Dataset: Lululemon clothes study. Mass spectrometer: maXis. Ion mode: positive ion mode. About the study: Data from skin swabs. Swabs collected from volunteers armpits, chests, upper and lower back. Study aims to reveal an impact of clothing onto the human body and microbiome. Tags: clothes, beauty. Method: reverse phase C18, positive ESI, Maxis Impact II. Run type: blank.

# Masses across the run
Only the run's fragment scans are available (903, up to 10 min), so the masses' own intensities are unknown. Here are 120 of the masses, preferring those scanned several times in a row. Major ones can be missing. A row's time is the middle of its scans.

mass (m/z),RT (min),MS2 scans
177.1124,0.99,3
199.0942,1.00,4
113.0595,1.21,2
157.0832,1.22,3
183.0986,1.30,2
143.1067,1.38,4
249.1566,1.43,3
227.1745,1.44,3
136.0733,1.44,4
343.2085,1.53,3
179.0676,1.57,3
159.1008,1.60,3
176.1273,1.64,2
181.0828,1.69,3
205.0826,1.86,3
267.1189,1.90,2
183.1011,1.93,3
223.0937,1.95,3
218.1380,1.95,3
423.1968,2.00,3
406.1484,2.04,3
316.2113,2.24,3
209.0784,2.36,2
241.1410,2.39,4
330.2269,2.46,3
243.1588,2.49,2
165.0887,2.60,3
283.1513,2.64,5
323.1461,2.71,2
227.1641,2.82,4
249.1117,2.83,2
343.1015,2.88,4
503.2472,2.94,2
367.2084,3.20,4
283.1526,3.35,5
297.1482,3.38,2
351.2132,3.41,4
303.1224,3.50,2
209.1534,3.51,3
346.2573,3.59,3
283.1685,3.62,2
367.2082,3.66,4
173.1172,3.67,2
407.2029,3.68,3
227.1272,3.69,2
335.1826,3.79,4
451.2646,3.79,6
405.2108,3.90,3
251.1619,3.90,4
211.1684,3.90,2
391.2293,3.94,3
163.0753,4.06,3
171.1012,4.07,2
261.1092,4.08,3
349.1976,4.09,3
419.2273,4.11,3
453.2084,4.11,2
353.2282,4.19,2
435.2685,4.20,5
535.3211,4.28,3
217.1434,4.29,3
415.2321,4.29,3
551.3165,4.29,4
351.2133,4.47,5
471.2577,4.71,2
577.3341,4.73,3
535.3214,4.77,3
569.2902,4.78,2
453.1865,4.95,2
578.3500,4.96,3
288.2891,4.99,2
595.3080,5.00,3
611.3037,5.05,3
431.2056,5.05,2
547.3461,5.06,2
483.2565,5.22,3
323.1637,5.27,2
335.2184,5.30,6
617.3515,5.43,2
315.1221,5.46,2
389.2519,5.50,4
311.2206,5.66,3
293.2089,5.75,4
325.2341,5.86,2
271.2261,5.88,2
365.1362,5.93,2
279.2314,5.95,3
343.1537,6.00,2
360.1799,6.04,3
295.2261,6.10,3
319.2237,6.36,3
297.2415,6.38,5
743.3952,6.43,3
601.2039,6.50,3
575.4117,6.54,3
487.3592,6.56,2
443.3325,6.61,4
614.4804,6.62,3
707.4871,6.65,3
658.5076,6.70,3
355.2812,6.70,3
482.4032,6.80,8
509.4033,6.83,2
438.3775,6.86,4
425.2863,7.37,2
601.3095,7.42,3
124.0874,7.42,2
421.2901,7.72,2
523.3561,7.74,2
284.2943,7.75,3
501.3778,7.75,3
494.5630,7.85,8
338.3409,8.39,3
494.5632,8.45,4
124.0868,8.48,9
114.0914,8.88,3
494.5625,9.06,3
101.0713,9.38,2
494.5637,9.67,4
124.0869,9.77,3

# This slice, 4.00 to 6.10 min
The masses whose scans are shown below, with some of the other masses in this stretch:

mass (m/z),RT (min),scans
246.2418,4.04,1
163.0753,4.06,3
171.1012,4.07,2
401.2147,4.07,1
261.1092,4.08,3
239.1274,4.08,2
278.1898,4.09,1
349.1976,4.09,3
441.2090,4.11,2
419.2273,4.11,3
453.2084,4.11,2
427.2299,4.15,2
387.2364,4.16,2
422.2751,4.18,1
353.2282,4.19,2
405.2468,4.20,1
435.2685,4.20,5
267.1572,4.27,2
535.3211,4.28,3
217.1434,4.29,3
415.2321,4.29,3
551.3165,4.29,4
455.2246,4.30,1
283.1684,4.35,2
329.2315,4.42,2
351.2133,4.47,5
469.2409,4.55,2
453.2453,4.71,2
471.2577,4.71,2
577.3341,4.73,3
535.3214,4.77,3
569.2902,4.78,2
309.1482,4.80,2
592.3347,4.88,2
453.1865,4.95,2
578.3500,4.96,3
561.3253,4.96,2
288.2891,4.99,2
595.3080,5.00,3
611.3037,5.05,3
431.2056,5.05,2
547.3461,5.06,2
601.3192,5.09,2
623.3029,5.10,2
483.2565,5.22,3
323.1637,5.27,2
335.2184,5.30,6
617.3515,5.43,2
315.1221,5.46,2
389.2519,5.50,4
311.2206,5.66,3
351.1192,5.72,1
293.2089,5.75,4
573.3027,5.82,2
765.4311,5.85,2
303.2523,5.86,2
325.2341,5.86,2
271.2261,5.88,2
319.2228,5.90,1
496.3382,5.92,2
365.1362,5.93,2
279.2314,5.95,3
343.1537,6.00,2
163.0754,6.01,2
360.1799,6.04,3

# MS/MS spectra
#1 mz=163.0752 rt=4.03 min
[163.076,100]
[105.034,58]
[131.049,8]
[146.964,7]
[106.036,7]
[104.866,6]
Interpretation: Neutral losses: CH4O to 131.049. Assigned ions: 131.049 C9H7O+, 105.034 C7H5O+. Ion formula probably C10H11O2+. Possibly formed in the source. Confidence 0.78.

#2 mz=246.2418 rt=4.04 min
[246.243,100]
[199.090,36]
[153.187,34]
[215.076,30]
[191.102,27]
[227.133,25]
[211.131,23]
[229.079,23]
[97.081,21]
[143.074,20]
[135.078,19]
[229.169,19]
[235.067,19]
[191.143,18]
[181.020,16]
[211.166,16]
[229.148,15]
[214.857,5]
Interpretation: Ion formula probably C14H32NO2+. A better scan would help confirm this. Much of the strong signal is not assigned to this ion.

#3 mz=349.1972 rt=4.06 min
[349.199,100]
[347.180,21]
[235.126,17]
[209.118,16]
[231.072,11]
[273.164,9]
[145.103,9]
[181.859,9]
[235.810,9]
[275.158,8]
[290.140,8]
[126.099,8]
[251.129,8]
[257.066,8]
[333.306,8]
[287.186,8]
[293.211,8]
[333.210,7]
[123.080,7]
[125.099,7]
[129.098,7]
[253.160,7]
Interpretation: Ion formula probably C20H29O5+. A better scan would help confirm this.

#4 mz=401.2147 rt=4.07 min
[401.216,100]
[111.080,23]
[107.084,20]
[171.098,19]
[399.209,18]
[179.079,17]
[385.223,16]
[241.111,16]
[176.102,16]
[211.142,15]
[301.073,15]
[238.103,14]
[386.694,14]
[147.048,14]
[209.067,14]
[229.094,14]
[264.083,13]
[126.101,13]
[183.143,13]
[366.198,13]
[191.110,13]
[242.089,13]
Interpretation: Ion formula probably C20H33O8+. Another ion of the same compound would help confirm this. Much of the strong signal is not assigned to this ion.

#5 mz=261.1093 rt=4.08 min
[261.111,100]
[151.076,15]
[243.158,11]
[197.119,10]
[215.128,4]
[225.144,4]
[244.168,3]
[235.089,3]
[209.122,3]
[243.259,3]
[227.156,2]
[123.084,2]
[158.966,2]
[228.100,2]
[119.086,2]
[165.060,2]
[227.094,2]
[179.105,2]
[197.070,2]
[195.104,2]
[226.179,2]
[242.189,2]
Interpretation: Ion formula probably C13H18NaO4+. Another ion of the same compound would help confirm this.

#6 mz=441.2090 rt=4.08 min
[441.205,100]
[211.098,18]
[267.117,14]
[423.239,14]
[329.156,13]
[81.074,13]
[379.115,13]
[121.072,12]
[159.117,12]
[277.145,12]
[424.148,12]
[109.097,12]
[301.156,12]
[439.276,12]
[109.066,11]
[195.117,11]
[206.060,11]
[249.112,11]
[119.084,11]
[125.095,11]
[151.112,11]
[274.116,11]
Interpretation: Ion formula probably C20H34NaO9+. Another ion of the same compound would help confirm this.

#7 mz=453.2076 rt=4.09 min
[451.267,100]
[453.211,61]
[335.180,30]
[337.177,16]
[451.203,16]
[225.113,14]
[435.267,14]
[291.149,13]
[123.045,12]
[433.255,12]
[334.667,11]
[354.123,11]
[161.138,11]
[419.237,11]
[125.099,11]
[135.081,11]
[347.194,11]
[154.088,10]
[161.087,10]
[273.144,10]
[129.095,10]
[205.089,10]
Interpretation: Neutral losses: C6H12O6 to 273.144. Ion formula probably C21H34NaO9+. Another ion of the same compound would help confirm this. Much of the strong signal is not assigned to this ion.

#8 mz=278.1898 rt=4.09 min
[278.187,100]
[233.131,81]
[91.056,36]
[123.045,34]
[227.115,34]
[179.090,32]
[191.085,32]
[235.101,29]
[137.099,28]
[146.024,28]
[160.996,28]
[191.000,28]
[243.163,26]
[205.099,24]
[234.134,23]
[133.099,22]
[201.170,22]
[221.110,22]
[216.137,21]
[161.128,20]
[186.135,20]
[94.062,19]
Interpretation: Neutral losses: C2H7N to 233.131. Ion formula probably C20H24N+. A better scan would help confirm this. Much of the strong signal is not assigned to this ion.

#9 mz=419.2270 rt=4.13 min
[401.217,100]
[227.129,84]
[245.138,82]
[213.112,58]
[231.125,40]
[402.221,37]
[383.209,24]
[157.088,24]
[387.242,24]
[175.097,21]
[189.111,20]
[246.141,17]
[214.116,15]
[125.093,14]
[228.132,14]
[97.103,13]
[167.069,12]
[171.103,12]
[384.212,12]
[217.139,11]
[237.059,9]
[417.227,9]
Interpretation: Neutral losses: H2O to 401.217, 2 H2O to 383.209. Peaks explained: 401.217 C20H33O8+, 383.209 C20H31O7+, 245.138 C12H21O5+, 231.125 C11H19O5+, 227.129 C12H19O4+, 213.112 C11H17O4+. Ion formula probably C20H35O9+.

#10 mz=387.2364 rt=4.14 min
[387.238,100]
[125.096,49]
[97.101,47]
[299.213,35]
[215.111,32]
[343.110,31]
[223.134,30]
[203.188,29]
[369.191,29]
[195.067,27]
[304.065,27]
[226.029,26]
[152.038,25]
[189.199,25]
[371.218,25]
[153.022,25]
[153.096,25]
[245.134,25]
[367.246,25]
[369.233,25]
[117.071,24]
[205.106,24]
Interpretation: Ion formula probably C20H35O7+. Another ion of the same compound would help confirm this. Much of the strong signal is not assigned to this ion.

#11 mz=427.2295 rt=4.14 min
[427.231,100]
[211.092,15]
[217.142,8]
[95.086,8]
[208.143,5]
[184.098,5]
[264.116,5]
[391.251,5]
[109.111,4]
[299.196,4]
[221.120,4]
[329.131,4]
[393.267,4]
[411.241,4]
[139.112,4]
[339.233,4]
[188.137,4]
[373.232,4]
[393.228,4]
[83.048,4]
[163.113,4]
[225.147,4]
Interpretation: Ion formula probably C21H34F2NaO5+. Another ion of the same compound would help confirm this. Confidence 0.57.

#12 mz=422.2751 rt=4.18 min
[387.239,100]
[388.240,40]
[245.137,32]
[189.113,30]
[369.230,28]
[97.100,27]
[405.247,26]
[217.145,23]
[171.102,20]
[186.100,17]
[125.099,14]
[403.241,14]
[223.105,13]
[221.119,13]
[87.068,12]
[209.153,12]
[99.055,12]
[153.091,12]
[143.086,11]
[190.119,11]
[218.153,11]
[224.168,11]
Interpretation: Neutral losses: NH3 to 405.247, H2O + NH3 to 387.239. Ion formula probably C21H38F2NO5+. A better scan would help confirm this. Confidence 0.62.
Chance of each structure for C21H34F2O5 [M+NH4]+: cobiprostone, CCC(C)CC(F)(F)C1(O)CCC2C(CC(=O)C2CCCCCCC(=O)O)O1 (0.26) | not listed (0.74)

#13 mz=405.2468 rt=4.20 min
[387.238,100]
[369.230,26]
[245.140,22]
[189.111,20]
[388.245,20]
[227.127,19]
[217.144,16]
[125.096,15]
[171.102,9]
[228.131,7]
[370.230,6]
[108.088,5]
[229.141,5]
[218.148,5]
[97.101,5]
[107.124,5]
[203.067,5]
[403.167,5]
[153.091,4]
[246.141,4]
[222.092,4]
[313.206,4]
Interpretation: Neutral losses: H2O to 387.238, 2 H2O to 369.230. Fragment formulas: 387.238 C20H35O7+, 369.230 C20H33O6+, 245.140 C12H21O5+, 189.111 C9H17O4+. Ion formula probably C20H37O8+.

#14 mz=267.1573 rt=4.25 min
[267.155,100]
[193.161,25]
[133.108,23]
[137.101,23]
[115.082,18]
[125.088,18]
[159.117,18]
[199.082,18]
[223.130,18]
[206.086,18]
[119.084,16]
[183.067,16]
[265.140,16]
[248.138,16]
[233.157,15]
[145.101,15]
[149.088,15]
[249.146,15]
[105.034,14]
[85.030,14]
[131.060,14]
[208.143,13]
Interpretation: Neutral losses: H2O to 249.146. Fragments with one fitting formula: 85.030 C4H5O2+. Formula: undetermined. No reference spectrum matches.

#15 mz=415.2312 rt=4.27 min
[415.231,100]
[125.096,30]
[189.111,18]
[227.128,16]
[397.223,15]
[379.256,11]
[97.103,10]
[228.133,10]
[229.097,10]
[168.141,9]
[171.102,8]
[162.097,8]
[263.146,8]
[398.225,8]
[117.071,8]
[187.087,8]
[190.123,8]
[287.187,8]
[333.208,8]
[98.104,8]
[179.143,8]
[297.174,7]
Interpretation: Neutral losses: H2O to 397.223. Ion formula C21H35O8+; adduct and structure open. A better scan would help confirm this.

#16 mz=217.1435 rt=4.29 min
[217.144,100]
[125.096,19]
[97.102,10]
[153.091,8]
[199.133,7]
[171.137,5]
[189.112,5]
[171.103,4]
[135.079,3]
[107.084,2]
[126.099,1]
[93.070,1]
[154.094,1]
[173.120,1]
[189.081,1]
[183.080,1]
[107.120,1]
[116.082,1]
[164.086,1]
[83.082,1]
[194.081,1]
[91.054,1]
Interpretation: Neutral losses: H2O to 199.133, C2H4 to 189.112, CH2O2 to 171.137, C2H6O to 171.103. Assigned ions: 125.096 C8H13O+, 97.102 C7H13+. [M+H]+ of C11H20O4; best candidate, uncertain: azelaic acid monoethyl ester, CCOC(=O)CCCCCCCC(=O)O. Confidence 0.51.
Chance of each structure for C11H20O4 [M+H]+: azelaic acid monoethyl ester, CCOC(=O)CCCCCCCC(=O)O (0.51) | Undecanedioic acid, O=C(O)CCCCCCCCCC(=O)O (0.03) | not listed (0.46)

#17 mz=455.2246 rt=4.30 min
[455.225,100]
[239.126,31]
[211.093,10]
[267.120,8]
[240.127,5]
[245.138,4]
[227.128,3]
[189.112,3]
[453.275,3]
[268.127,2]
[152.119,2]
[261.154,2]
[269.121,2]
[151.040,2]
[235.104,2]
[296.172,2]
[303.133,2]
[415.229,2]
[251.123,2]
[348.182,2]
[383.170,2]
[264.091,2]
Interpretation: Ion formula probably C21H36NaO9+.

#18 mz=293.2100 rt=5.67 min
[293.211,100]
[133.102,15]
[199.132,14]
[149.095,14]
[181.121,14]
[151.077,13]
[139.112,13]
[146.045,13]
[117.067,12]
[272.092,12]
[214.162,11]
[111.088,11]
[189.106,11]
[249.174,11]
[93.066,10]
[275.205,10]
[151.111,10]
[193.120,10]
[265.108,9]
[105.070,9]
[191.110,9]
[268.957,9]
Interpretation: Assigned product ions: 199.132 C11H19O3+, 181.121 C11H17O2+, 151.077 C9H11O2+, 149.095 C10H13O+, 139.112 C9H15O+, 133.102 C10H13+. Ion formula probably C18H29O3+.

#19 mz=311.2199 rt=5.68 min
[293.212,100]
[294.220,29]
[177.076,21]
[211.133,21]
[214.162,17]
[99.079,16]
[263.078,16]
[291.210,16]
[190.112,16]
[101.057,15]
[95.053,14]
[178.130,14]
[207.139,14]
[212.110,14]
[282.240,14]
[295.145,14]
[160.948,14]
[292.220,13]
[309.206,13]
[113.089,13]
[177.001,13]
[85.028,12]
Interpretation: Neutral losses: H2O to 293.212. Ion formula probably C18H31O4+. A better scan would help confirm this. Much of the strong signal is not assigned to this ion.

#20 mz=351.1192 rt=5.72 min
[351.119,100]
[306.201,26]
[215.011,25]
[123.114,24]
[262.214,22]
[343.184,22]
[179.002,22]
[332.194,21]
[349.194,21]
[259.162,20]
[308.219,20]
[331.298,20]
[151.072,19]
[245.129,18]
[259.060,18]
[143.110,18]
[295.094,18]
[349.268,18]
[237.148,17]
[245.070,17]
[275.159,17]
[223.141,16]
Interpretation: Ion formula probably C19H20NaO5+. Another ion of the same compound would help confirm this. Much of the strong signal is not assigned to this ion.

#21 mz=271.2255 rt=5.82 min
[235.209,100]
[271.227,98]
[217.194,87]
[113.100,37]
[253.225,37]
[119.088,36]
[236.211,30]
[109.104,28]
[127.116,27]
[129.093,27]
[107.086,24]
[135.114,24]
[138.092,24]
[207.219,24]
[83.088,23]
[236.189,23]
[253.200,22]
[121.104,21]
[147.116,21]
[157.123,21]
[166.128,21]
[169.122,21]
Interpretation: Neutral losses: 3 H2O to 217.194. Ion formula probably C16H31O3+. A better scan would help confirm this. Much of the strong signal is not assigned to this ion.

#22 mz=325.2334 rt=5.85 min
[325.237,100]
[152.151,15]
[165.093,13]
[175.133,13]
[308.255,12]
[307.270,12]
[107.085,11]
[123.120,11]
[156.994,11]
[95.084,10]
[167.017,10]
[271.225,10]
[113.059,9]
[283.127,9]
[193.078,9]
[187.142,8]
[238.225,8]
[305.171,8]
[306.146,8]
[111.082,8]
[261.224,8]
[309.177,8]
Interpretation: Ion formula probably C17H34NaO4+. Another ion of the same compound would help confirm this.

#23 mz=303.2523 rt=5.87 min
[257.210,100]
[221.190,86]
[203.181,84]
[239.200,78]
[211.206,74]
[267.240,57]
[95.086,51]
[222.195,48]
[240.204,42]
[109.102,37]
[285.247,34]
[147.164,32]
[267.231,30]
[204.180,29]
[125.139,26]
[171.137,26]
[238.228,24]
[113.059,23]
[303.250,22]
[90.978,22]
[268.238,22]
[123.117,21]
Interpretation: Neutral losses: 2 H2O to 267.231, C2H6O to 257.210. Peaks explained: 257.210 C15H29O3+, 239.200 C15H27O2+, 221.190 C15H25O+, 203.181 C15H23+. Ion formula probably C17H35O4+. Confidence 0.80.

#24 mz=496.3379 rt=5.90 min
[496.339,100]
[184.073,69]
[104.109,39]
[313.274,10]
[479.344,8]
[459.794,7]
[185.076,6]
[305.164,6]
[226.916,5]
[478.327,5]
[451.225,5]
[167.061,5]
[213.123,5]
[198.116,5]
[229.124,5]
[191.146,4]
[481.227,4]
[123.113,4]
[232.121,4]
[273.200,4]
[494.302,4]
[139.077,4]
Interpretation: Peaks explained: 478.327 C24H49NO6P+, 313.274 C19H37O3+, 229.124 C15H17O2+, 213.123 C8H22O4P+, 184.073 C5H15NO4P+, 139.077 C8H11O2+. Ion formula C24H51NO7P+; adduct and structure open. Confidence 0.98. Class: Glycerophospholipids.

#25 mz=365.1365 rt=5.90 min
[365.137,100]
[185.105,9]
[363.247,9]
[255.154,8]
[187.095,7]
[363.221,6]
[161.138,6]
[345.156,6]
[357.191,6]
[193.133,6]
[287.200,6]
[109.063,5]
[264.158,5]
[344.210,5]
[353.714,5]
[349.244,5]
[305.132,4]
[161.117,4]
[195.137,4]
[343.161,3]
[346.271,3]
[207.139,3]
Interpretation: Ion formula C20H22NaO5+; adduct and structure open. Another ion of the same compound would help confirm this.

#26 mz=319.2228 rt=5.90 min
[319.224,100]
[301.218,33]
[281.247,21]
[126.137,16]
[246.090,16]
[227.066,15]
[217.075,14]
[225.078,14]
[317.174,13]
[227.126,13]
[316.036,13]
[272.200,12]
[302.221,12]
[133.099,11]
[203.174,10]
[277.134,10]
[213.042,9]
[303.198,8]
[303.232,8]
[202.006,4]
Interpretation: Ion formula probably C20H31O3+. A better scan would help confirm this. Much of the strong signal is not assigned to this ion.

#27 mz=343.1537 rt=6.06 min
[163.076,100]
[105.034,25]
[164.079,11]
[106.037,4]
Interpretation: Peaks explained: 163.076 C10H11O2+, 105.034 C7H5O+. [M+H]+ of C20H22O5; best candidate, uncertain: Di(propylene glycol) dibenzoate, CC(COCC(C)OC(=O)c1ccccc1)OC(=O)c1ccccc1. Confidence 0.61. Class: Benzene and substituted derivatives.
Chance of each structure for C20H22O5 [M+H]+: Di(propylene glycol) dibenzoate, CC(COCC(C)OC(=O)c1ccccc1)OC(=O)c1ccccc1 (0.61) | 2-(2-benzoyloxypropoxy)propyl benzoate, CC(COC(=O)c1ccccc1)OCC(C)OC(=O)c1ccccc1 (0.11) | 3-(3-benzoyloxypropoxy)propyl benzoate, O=C(OCCCOCCCOC(=O)c1ccccc1)c1ccccc1 (0.10) | 2-(1-benzoyloxypropan-2-yloxy)propyl benzoate, CC(COC(=O)c1ccccc1)OC(C)COC(=O)c1ccccc1 (0.09) | not listed (0.09)

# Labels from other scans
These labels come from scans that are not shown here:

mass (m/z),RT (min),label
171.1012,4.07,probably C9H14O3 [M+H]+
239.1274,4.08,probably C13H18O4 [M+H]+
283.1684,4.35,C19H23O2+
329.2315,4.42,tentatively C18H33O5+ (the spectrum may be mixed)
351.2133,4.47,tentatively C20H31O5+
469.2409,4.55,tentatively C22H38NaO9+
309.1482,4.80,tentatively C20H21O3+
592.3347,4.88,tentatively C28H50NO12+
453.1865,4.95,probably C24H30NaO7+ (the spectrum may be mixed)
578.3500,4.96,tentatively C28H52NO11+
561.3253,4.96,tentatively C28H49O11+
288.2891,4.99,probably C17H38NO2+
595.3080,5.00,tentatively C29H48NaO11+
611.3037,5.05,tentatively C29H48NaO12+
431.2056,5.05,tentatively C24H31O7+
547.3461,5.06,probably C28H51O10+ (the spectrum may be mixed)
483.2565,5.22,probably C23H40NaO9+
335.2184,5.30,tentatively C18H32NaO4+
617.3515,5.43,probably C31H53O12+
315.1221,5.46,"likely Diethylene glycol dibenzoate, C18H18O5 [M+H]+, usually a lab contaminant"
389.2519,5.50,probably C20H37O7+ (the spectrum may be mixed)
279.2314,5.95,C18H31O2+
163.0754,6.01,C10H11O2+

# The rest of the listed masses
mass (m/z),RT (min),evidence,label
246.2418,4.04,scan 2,tentatively C14H32NO2+ (the spectrum may be mixed)
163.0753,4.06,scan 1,tentatively C10H11O2+
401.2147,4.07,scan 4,tentatively C20H33O8+ (the spectrum may be mixed)
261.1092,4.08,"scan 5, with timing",probably [M+Na]+ of the molecule that gives 239.1274 (C13H18O4)
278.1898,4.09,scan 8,tentatively C20H24N+ (the spectrum may be mixed)
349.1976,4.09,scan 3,tentatively C20H29O5+
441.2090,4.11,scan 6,tentatively C20H34NaO9+
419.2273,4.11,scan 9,tentatively C20H35O9+
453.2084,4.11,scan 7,tentatively C21H34NaO9+ (the spectrum may be mixed)
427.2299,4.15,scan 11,tentatively C21H34F2NaO5+
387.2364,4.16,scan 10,tentatively C20H35O7+ (the spectrum may be mixed)
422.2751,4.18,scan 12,tentatively C21H38F2NO5+
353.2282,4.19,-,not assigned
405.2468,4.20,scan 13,tentatively C20H37O8+
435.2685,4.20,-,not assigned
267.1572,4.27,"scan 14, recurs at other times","not assigned (perhaps background, or a peak's tail)"
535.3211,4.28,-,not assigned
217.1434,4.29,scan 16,"tentatively azelaic acid monoethyl ester, C11H20O4 [M+H]+"
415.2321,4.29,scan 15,probably C21H35O8+
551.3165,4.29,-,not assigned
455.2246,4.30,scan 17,tentatively C21H36NaO9+
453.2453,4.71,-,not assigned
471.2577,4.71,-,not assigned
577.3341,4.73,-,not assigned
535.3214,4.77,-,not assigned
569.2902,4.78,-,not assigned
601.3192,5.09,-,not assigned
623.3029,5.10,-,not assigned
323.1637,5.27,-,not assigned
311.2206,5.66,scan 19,tentatively C18H31O4+ (the spectrum may be mixed)
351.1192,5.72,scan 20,tentatively C19H20NaO5+ (the spectrum may be mixed)
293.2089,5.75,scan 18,tentatively C18H29O3+
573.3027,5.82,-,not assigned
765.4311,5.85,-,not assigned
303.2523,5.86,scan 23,tentatively C17H35O4+
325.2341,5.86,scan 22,tentatively C17H34NaO4+
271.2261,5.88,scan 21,tentatively C16H31O3+ (the spectrum may be mixed)
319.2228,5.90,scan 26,tentatively C20H31O3+ (the spectrum may be mixed)
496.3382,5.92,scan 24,C24H51NO7P+
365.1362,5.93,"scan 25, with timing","probably [M+Na]+ of the molecule that gives 343.1537 (tentatively Di(propylene glycol) dibenzoate), usually a lab contaminant"
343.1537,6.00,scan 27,"tentatively Di(propylene glycol) dibenzoate, C20H22O5 [M+H]+, usually a lab contaminant"
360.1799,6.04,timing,"probably [M+NH4]+ of the molecule that gives 343.1537 (tentatively Di(propylene glycol) dibenzoate), usually a lab contaminant"

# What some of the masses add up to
- At 4.08 min, 2 masses probably come from one molecule, C13H18O4: 239.1274 [M+H]+ and 261.1092 [M+Na]+.
- At 6.00 min, 3 masses probably come from one molecule, tentatively Di(propylene glycol) dibenzoate (C20H22O5), usually a lab contaminant: 343.1537 [M+H]+, 365.1362 [M+Na]+ and 360.1799 [M+NH4]+.